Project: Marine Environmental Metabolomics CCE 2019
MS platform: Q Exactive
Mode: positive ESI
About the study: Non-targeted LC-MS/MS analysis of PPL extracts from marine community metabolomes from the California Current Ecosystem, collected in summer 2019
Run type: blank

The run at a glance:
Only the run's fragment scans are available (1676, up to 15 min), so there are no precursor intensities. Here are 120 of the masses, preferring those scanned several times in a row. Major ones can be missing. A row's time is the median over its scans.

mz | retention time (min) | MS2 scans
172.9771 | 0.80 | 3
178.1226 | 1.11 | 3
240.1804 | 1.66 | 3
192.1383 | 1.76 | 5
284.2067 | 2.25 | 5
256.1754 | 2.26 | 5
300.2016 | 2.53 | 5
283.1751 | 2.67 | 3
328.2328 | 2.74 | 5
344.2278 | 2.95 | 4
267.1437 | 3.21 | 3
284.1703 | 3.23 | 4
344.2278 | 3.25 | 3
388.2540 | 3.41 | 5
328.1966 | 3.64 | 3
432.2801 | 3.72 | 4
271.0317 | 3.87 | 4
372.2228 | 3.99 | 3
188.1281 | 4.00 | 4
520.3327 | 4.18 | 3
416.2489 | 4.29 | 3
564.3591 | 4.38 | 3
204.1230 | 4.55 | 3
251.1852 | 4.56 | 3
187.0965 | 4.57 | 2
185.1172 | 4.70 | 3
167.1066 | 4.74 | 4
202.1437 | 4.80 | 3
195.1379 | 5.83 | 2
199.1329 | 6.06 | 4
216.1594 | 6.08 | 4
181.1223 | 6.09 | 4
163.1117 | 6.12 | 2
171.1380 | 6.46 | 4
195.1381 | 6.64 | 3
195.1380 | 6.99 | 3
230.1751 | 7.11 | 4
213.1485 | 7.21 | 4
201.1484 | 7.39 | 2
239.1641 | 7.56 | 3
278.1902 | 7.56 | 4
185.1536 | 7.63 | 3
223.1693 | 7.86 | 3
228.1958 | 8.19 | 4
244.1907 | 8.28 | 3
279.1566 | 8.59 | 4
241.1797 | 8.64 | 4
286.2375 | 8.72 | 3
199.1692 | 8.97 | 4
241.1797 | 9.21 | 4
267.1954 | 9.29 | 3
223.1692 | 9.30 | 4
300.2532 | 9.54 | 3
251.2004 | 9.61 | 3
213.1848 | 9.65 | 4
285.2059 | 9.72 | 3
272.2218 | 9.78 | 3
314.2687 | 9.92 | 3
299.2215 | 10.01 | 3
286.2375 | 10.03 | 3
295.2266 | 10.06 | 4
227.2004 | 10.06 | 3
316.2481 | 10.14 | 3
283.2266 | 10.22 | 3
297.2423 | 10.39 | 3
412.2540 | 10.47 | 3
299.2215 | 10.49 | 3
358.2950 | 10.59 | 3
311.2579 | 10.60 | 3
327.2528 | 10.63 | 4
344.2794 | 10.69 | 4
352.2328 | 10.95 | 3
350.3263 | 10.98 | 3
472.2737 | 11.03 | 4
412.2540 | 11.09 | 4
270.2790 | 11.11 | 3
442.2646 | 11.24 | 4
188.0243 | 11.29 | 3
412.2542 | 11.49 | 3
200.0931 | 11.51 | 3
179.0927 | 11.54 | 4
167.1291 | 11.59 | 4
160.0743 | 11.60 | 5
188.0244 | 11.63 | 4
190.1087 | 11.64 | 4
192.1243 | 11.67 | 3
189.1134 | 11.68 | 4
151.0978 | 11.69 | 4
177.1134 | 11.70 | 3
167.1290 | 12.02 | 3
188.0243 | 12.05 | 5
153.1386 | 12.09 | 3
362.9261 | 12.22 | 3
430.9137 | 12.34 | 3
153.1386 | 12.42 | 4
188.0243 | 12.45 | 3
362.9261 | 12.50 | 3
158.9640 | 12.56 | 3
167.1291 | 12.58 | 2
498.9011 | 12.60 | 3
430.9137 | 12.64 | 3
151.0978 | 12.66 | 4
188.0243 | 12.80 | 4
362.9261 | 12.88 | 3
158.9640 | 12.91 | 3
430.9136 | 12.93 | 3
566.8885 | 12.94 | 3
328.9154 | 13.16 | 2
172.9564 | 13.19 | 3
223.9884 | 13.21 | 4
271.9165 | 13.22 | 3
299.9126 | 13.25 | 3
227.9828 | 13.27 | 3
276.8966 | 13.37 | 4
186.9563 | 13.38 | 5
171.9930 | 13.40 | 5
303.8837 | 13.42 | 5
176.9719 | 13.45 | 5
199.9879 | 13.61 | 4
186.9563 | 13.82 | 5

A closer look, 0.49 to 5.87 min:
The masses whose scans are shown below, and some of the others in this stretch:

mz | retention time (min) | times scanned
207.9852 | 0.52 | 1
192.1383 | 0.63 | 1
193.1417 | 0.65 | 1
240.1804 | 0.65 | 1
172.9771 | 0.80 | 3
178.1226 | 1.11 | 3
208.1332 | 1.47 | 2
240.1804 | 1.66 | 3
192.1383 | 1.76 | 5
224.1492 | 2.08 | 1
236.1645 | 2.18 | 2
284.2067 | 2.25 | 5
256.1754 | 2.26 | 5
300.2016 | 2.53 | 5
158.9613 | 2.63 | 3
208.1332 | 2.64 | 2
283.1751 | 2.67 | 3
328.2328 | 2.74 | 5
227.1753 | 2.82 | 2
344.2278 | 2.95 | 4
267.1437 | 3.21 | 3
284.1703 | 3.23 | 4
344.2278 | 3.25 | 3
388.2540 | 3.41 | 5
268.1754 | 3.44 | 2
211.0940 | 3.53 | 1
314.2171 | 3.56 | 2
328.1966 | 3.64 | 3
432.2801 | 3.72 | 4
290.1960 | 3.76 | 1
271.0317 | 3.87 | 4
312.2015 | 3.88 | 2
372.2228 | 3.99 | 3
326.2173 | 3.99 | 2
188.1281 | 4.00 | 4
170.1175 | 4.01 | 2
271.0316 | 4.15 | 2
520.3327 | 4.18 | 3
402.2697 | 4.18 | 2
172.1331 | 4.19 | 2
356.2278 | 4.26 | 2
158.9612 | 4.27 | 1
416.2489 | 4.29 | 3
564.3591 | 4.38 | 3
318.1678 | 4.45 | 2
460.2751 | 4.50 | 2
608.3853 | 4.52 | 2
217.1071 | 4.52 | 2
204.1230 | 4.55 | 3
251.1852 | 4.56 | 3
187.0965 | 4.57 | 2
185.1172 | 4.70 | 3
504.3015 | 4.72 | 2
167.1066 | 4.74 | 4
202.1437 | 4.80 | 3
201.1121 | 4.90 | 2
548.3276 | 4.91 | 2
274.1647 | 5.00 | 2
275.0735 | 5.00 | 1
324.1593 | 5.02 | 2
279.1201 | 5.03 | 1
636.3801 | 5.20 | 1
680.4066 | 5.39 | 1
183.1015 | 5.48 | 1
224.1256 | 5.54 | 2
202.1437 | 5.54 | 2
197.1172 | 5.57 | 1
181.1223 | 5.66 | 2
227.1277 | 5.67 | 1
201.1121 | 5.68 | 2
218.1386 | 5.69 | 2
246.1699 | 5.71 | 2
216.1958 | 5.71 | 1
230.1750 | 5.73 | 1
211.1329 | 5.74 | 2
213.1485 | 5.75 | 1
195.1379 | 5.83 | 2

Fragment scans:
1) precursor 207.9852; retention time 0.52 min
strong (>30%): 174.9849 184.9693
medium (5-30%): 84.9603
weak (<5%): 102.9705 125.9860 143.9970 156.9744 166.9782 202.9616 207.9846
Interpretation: Reads as inorganic or metal-containing ion. (p = 0.80)

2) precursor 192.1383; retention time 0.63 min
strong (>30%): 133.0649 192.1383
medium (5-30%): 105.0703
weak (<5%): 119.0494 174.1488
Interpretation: Precursor loses C3H9N to 133.0649. The ion is C12H18NO+. This scan alone may not settle the call. (p = 0.98).
Possible structures for C12H18NO [M]+ (probability): trimethyl-[2-(4-methylphenyl)-2-oxoethyl]azanium, Cc1ccc(C(=O)C[N+](C)(C)C)cc1 (0.35) | none of these (0.65)

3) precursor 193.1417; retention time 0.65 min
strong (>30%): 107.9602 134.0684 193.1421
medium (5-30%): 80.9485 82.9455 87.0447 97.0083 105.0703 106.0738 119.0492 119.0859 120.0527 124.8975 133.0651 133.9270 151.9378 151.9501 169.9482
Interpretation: Precursor loses C3H9N to 134.0684. The ion is C12H18NO+. What was isolated is the M+1 isotope of that ion.

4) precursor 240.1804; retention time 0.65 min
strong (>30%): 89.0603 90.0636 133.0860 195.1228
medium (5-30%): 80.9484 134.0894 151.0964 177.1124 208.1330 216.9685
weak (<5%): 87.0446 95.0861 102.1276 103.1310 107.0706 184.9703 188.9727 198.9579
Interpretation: Precursor loses C2H7N to 195.1228. Likely formula C10H22O5 ([M+NH4]+, ion C10H26NO5+). (p = 0.90). Likely class: Organooxygen compounds.
Possible structures for C10H22O5 [M+NH4]+ (probability): 3,6,9,12-Tetraoxatetradecan-1-ol, CCOCCOCCOCCOCCO (0.35) | 2-[2-[2-(1-ethoxyethoxy)ethoxy]ethoxy]ethanol, CCOC(C)OCCOCCOCCO (0.03) | none of these (0.62)

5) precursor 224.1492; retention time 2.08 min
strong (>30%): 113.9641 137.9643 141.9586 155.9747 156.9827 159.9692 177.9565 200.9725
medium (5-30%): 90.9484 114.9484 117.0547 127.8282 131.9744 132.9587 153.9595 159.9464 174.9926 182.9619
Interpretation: Reads as inorganic or metal-containing ion. (p = 0.80)

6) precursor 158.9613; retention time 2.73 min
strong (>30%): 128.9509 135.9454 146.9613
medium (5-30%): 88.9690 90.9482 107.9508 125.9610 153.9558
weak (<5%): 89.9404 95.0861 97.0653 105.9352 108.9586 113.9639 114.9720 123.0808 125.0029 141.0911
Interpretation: Reads as salt cluster ion. (p = 0.80)

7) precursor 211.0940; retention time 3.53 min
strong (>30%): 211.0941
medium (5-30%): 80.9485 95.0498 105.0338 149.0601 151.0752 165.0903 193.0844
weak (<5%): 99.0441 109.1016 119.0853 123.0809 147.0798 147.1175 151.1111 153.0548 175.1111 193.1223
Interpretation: Precursor loses H2O to 193.0844. Small ions: 153.0548 C8H9O3+, 109.1016 C8H13+, 99.0441 C5H7O2+. No formula scored well. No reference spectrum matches.

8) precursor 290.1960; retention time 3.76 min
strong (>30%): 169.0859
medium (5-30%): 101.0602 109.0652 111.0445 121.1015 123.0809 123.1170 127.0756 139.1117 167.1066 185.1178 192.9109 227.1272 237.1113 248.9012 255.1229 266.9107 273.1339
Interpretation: Ion formula probably C14H28NO5+. Some main peaks are unassigned, so the spectrum may be mixed.

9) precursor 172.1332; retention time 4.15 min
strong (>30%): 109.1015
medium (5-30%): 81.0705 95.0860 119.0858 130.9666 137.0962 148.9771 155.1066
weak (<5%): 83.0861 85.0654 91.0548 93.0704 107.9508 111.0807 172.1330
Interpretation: Precursor loses NH3 to 155.1066. Likely formula C9H14O2 ([M+NH4]+, ion C9H18NO2+). (p = 0.83)

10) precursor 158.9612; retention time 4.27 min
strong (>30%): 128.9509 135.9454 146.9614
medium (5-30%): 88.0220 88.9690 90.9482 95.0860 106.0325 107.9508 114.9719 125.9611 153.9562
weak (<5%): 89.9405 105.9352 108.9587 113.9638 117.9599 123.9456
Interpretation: Reads as inorganic or metal-containing ion. (p = 0.80)

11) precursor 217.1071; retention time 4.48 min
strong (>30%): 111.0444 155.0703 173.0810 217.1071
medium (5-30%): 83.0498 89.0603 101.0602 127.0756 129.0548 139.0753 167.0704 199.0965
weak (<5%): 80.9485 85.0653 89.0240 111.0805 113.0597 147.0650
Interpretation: [M+H]+ of C10H16O5; best candidate, uncertain: Lactone G (AA-DEG), O=C1CCCCC(=O)OCCOCCO1. (p = 0.62).
Possible structures for C10H16O5 [M+H]+ (probability): Lactone G (AA-DEG), O=C1CCCCC(=O)OCCOCCO1 (0.62) | none of these (0.38)

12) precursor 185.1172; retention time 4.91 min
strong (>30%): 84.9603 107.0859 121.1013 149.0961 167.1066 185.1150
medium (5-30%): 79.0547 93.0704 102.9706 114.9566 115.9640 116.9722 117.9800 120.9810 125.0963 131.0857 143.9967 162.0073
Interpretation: Precursor loses H2O to 167.1066, 2 H2O to 149.0961, C2H4O2 to 125.0963, CH2O2 + H2O to 121.1013. Likely formula C10H16O3 ([M+H]+, ion C10H17O3+). (p = 0.87).
Possible structures for C10H16O3 [M+H]+ (probability): CC(=O)CCCCC1CCC(=O)O1 (in silico) (0.08) | 3-isopropenyl-6-oxoheptanoic acid, C=C(C)C(CCC(C)=O)CC(=O)O (0.08) | none of these (0.84)

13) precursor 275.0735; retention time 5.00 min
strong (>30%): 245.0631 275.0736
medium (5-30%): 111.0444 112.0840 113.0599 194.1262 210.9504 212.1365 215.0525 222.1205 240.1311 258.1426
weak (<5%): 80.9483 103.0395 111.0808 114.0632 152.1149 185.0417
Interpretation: Precursor loses CH2O to 245.0631, C2H4O2 to 215.0525. Small ions: 113.0599 C6H9O2+, 111.0808 C7H11O+, 111.0444 C6H7O2+, 103.0395 C4H7O3+. No formula scored well. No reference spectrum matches.

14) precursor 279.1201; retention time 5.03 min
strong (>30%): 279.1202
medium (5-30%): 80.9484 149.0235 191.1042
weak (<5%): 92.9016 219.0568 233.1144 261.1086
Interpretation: Precursor loses CH2O2 to 233.1144. The ion is C13H20NaO5+. Another ion of the same compound would help confirm this.

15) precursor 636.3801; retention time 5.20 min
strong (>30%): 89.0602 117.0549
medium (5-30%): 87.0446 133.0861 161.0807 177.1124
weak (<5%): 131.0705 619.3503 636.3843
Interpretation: [M+NH4]+ of C27H54O15, probably COC(=O)COCCOCCOCCOCCOCCOCCOCCOCCOCCOCCOCCOCCO. (p = 0.74). Likely class: Carboxylic acids and derivatives.
Possible structures for C27H54O15 [M+NH4]+ (probability): COC(=O)COCCOCCOCCOCCOCCOCCOCCOCCOCCOCCOCCOCCO (0.74) | O=C(O)CCOCCOCCOCCOCCOCCOCCOCCOCCOCCOCCOCCOCCO (0.06) | none of these (0.20)

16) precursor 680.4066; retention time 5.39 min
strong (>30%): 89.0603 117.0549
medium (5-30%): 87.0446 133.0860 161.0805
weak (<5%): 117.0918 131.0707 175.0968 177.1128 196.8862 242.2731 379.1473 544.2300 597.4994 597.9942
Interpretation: [M+NH4]+ of C29H58O16; best candidate, uncertain: COC(=O)COCCOCCOCCOCCOCCOCCOCCOCCOCCOCCOCCOCCOCCO. (p = 0.69). Likely class: Carboxylic acids and derivatives.
Possible structures for C29H58O16 [M+NH4]+ (probability): COC(=O)COCCOCCOCCOCCOCCOCCOCCOCCOCCOCCOCCOCCOCCO (0.69) | O=C(O)CCOCCOCCOCCOCCOCCOCCOCCOCCOCCOCCOCCOCCOCCO (0.03) | none of these (0.28)

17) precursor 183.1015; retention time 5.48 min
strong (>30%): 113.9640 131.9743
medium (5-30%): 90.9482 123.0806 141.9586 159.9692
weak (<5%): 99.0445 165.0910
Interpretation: Reads as inorganic or metal-containing ion. (p = 0.80)

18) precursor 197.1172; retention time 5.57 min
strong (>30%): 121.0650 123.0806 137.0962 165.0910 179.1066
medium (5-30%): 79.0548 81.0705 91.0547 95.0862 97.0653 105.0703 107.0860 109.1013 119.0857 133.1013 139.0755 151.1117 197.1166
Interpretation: The ion is C11H17O3+. (p = 1.00)

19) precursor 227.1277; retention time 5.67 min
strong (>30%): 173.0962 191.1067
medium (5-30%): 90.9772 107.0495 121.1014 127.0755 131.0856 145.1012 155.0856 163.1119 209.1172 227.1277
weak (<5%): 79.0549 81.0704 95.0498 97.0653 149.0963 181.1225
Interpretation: Likely formula C12H18O4 ([M+H]+, ion C12H19O4+). (p = 0.93)

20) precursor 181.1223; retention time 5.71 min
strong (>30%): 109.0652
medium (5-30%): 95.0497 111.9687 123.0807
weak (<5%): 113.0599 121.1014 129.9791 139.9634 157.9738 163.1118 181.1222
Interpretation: The ion is C11H17O2+. (p = 1.00)

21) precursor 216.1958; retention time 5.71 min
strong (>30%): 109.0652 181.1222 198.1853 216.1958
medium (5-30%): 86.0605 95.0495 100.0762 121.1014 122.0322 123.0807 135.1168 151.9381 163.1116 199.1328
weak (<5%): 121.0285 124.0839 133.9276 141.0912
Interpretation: Likely formula C12H25NO2 ([M+H]+, ion C12H26NO2+). (p = 0.93)

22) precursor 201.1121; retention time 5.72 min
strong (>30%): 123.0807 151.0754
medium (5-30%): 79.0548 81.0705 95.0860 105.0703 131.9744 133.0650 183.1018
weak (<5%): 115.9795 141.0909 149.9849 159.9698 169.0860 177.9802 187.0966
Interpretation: The ion is C10H17O4+. (p = 1.00)

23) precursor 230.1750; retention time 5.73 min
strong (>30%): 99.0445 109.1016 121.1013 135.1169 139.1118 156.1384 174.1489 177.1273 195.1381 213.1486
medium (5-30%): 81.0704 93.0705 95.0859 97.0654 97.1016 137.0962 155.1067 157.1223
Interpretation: The ion is C12H24NO3+. (p = 0.99)

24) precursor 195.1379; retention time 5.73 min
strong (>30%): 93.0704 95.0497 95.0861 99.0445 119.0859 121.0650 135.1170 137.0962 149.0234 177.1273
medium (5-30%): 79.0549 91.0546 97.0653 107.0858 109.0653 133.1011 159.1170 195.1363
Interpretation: Precursor loses H2O to 177.1273, 2 H2O to 159.1170, C2H4O2 to 135.1170. The ion is C12H19O2+. (p = 1.00)

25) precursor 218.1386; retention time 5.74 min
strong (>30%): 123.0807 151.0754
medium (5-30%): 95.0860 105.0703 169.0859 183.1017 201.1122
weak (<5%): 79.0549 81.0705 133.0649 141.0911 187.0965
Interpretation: The ion is C10H20NO4+. (p = 1.00)

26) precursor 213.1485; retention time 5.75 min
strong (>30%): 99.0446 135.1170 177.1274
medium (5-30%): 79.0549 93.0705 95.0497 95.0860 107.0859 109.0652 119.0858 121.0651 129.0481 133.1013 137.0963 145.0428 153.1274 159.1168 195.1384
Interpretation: The ion is C12H21O3+. (p = 1.00)

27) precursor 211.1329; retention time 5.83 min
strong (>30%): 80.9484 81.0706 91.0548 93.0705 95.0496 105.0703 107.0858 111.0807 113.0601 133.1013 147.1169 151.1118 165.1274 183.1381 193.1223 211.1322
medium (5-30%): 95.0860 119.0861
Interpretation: The ion is C12H19O3+. May be an in-source fragment. (p = 1.00)

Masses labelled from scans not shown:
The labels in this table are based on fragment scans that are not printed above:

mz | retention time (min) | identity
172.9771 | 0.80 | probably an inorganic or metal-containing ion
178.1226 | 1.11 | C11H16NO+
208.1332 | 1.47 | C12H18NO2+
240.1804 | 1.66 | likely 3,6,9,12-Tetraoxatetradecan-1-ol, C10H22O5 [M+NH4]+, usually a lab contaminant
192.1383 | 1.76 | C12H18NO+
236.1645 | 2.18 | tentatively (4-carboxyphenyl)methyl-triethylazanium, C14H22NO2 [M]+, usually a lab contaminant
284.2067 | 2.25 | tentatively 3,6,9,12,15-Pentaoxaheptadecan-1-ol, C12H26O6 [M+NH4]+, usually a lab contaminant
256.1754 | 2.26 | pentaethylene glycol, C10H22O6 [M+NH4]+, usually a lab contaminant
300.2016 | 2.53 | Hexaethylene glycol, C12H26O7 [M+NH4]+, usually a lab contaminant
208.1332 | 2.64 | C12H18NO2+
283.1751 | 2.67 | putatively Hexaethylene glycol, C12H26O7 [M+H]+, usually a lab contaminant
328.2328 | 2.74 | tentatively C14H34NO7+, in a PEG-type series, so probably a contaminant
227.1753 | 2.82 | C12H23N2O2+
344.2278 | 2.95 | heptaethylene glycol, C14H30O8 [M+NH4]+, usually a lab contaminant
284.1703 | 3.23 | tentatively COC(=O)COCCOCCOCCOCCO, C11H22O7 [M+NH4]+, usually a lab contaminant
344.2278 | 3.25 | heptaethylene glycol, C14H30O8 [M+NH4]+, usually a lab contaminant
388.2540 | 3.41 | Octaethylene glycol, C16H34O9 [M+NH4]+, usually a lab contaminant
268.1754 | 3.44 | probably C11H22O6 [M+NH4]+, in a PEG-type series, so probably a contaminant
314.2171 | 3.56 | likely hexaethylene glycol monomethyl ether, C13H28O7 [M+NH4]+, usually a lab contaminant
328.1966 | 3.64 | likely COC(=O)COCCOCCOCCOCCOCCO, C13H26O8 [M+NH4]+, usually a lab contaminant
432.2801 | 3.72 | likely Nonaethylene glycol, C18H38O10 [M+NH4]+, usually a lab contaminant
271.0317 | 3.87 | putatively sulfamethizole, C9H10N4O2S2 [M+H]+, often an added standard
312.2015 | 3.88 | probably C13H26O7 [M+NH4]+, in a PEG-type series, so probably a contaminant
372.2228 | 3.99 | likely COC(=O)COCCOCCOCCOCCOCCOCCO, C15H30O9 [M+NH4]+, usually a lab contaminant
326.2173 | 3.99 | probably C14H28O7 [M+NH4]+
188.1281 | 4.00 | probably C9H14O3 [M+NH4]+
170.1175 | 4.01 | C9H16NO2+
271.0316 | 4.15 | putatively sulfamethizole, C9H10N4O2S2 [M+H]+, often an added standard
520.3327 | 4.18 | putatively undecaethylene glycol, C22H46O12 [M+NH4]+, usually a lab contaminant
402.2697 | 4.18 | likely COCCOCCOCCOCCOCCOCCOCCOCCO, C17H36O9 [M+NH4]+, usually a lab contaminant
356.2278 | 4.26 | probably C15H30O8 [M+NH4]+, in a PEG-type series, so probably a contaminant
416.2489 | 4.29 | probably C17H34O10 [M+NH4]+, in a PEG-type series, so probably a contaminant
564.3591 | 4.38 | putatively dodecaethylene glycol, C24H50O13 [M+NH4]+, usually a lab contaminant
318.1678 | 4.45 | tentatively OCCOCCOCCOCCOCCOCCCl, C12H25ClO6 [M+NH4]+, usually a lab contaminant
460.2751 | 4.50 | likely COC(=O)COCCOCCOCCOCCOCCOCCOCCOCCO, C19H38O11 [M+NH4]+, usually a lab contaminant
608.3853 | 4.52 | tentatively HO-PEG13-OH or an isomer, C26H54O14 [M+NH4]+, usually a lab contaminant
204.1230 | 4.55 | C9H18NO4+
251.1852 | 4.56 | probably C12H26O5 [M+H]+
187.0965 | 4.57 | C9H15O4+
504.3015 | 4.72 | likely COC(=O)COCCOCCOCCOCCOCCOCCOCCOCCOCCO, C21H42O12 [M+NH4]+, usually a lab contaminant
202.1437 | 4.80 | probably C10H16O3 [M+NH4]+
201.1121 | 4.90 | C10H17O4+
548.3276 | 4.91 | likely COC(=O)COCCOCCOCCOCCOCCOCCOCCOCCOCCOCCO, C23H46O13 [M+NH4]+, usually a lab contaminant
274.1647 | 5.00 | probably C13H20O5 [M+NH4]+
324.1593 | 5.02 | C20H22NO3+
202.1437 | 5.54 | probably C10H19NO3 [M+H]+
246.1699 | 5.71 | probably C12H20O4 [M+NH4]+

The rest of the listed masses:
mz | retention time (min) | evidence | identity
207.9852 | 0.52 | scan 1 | probably an inorganic or metal-containing ion
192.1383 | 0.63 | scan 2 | probably C12H18NO+
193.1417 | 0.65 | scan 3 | perhaps an isotope peak of C12H18NO+
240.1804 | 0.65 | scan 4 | probably C10H22O5 [M+NH4]+
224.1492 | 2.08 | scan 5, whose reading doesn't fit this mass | unassigned
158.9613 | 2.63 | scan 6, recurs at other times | probably a salt cluster ion (perhaps background, or a peak's tail)
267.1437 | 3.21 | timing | probably [M+H]+ of the molecule that gives 284.1703 (tentatively COC(=O)COCCOCCOCCOCCO), usually a lab contaminant
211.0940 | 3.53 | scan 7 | unassigned
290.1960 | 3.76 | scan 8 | tentatively C14H28NO5+ (the spectrum may be mixed)
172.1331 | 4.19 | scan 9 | probably C9H14O2 [M+NH4]+
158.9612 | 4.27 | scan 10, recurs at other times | probably an inorganic or metal-containing ion (perhaps background, or a peak's tail)
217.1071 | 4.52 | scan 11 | tentatively Lactone G (AA-DEG), C10H16O5 [M+H]+, usually a lab contaminant
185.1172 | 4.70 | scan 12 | probably C10H16O3 [M+H]+
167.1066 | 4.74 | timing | probably [M+H-H2O]+ of the molecule that gives 185.1172 (C10H16O3)
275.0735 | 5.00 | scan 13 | unassigned
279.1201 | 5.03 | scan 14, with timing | probably [M+Na]+ of the molecule that gives 274.1647 (C13H20O5)
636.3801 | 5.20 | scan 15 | likely COC(=O)COCCOCCOCCOCCOCCOCCOCCOCCOCCOCCOCCOCCO, C27H54O15 [M+NH4]+, usually a lab contaminant
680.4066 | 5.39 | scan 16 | tentatively COC(=O)COCCOCCOCCOCCOCCOCCOCCOCCOCCOCCOCCOCCOCCO, C29H58O16 [M+NH4]+, usually a lab contaminant
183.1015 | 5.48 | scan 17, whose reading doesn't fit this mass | unassigned
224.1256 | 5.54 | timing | probably [M+Na]+ of the molecule that gives 202.1437 (C10H19NO3)
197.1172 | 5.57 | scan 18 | C11H17O3+
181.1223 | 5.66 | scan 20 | C11H17O2+
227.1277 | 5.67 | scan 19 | probably C12H18O4 [M+H]+
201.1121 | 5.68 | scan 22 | C10H17O4+
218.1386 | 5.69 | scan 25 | C10H20NO4+
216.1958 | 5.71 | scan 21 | probably C12H25NO2 [M+H]+
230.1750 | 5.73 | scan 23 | C12H24NO3+
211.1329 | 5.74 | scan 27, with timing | probably [M+H-H2O]+ of the molecule that gives 246.1699 (C12H20O4)
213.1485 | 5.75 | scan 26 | C12H21O3+
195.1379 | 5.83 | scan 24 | C12H19O2+

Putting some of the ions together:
- At 3.23 min, 2 masses probably come from one molecule, tentatively COC(=O)COCCOCCOCCOCCO (C11H22O7), usually a lab contaminant: 284.1703 [M+NH4]+ and 267.1437 [M+H]+.
- At 4.70 min, 2 masses probably come from one molecule, C10H16O3: 185.1172 [M+H]+ and 167.1066 [M+H-H2O]+.
- At 5.00 min, 2 masses probably come from one molecule, C13H20O5: 274.1647 [M+NH4]+ and 279.1201 [M+Na]+.
- At 5.54 min, 2 masses probably come from one molecule, C10H19NO3: 202.1437 [M+H]+ and 224.1256 [M+Na]+.
- At 5.71 min, 2 masses probably come from one molecule, C12H20O4: 246.1699 [M+NH4]+ and 211.1329 [M+H-H2O]+.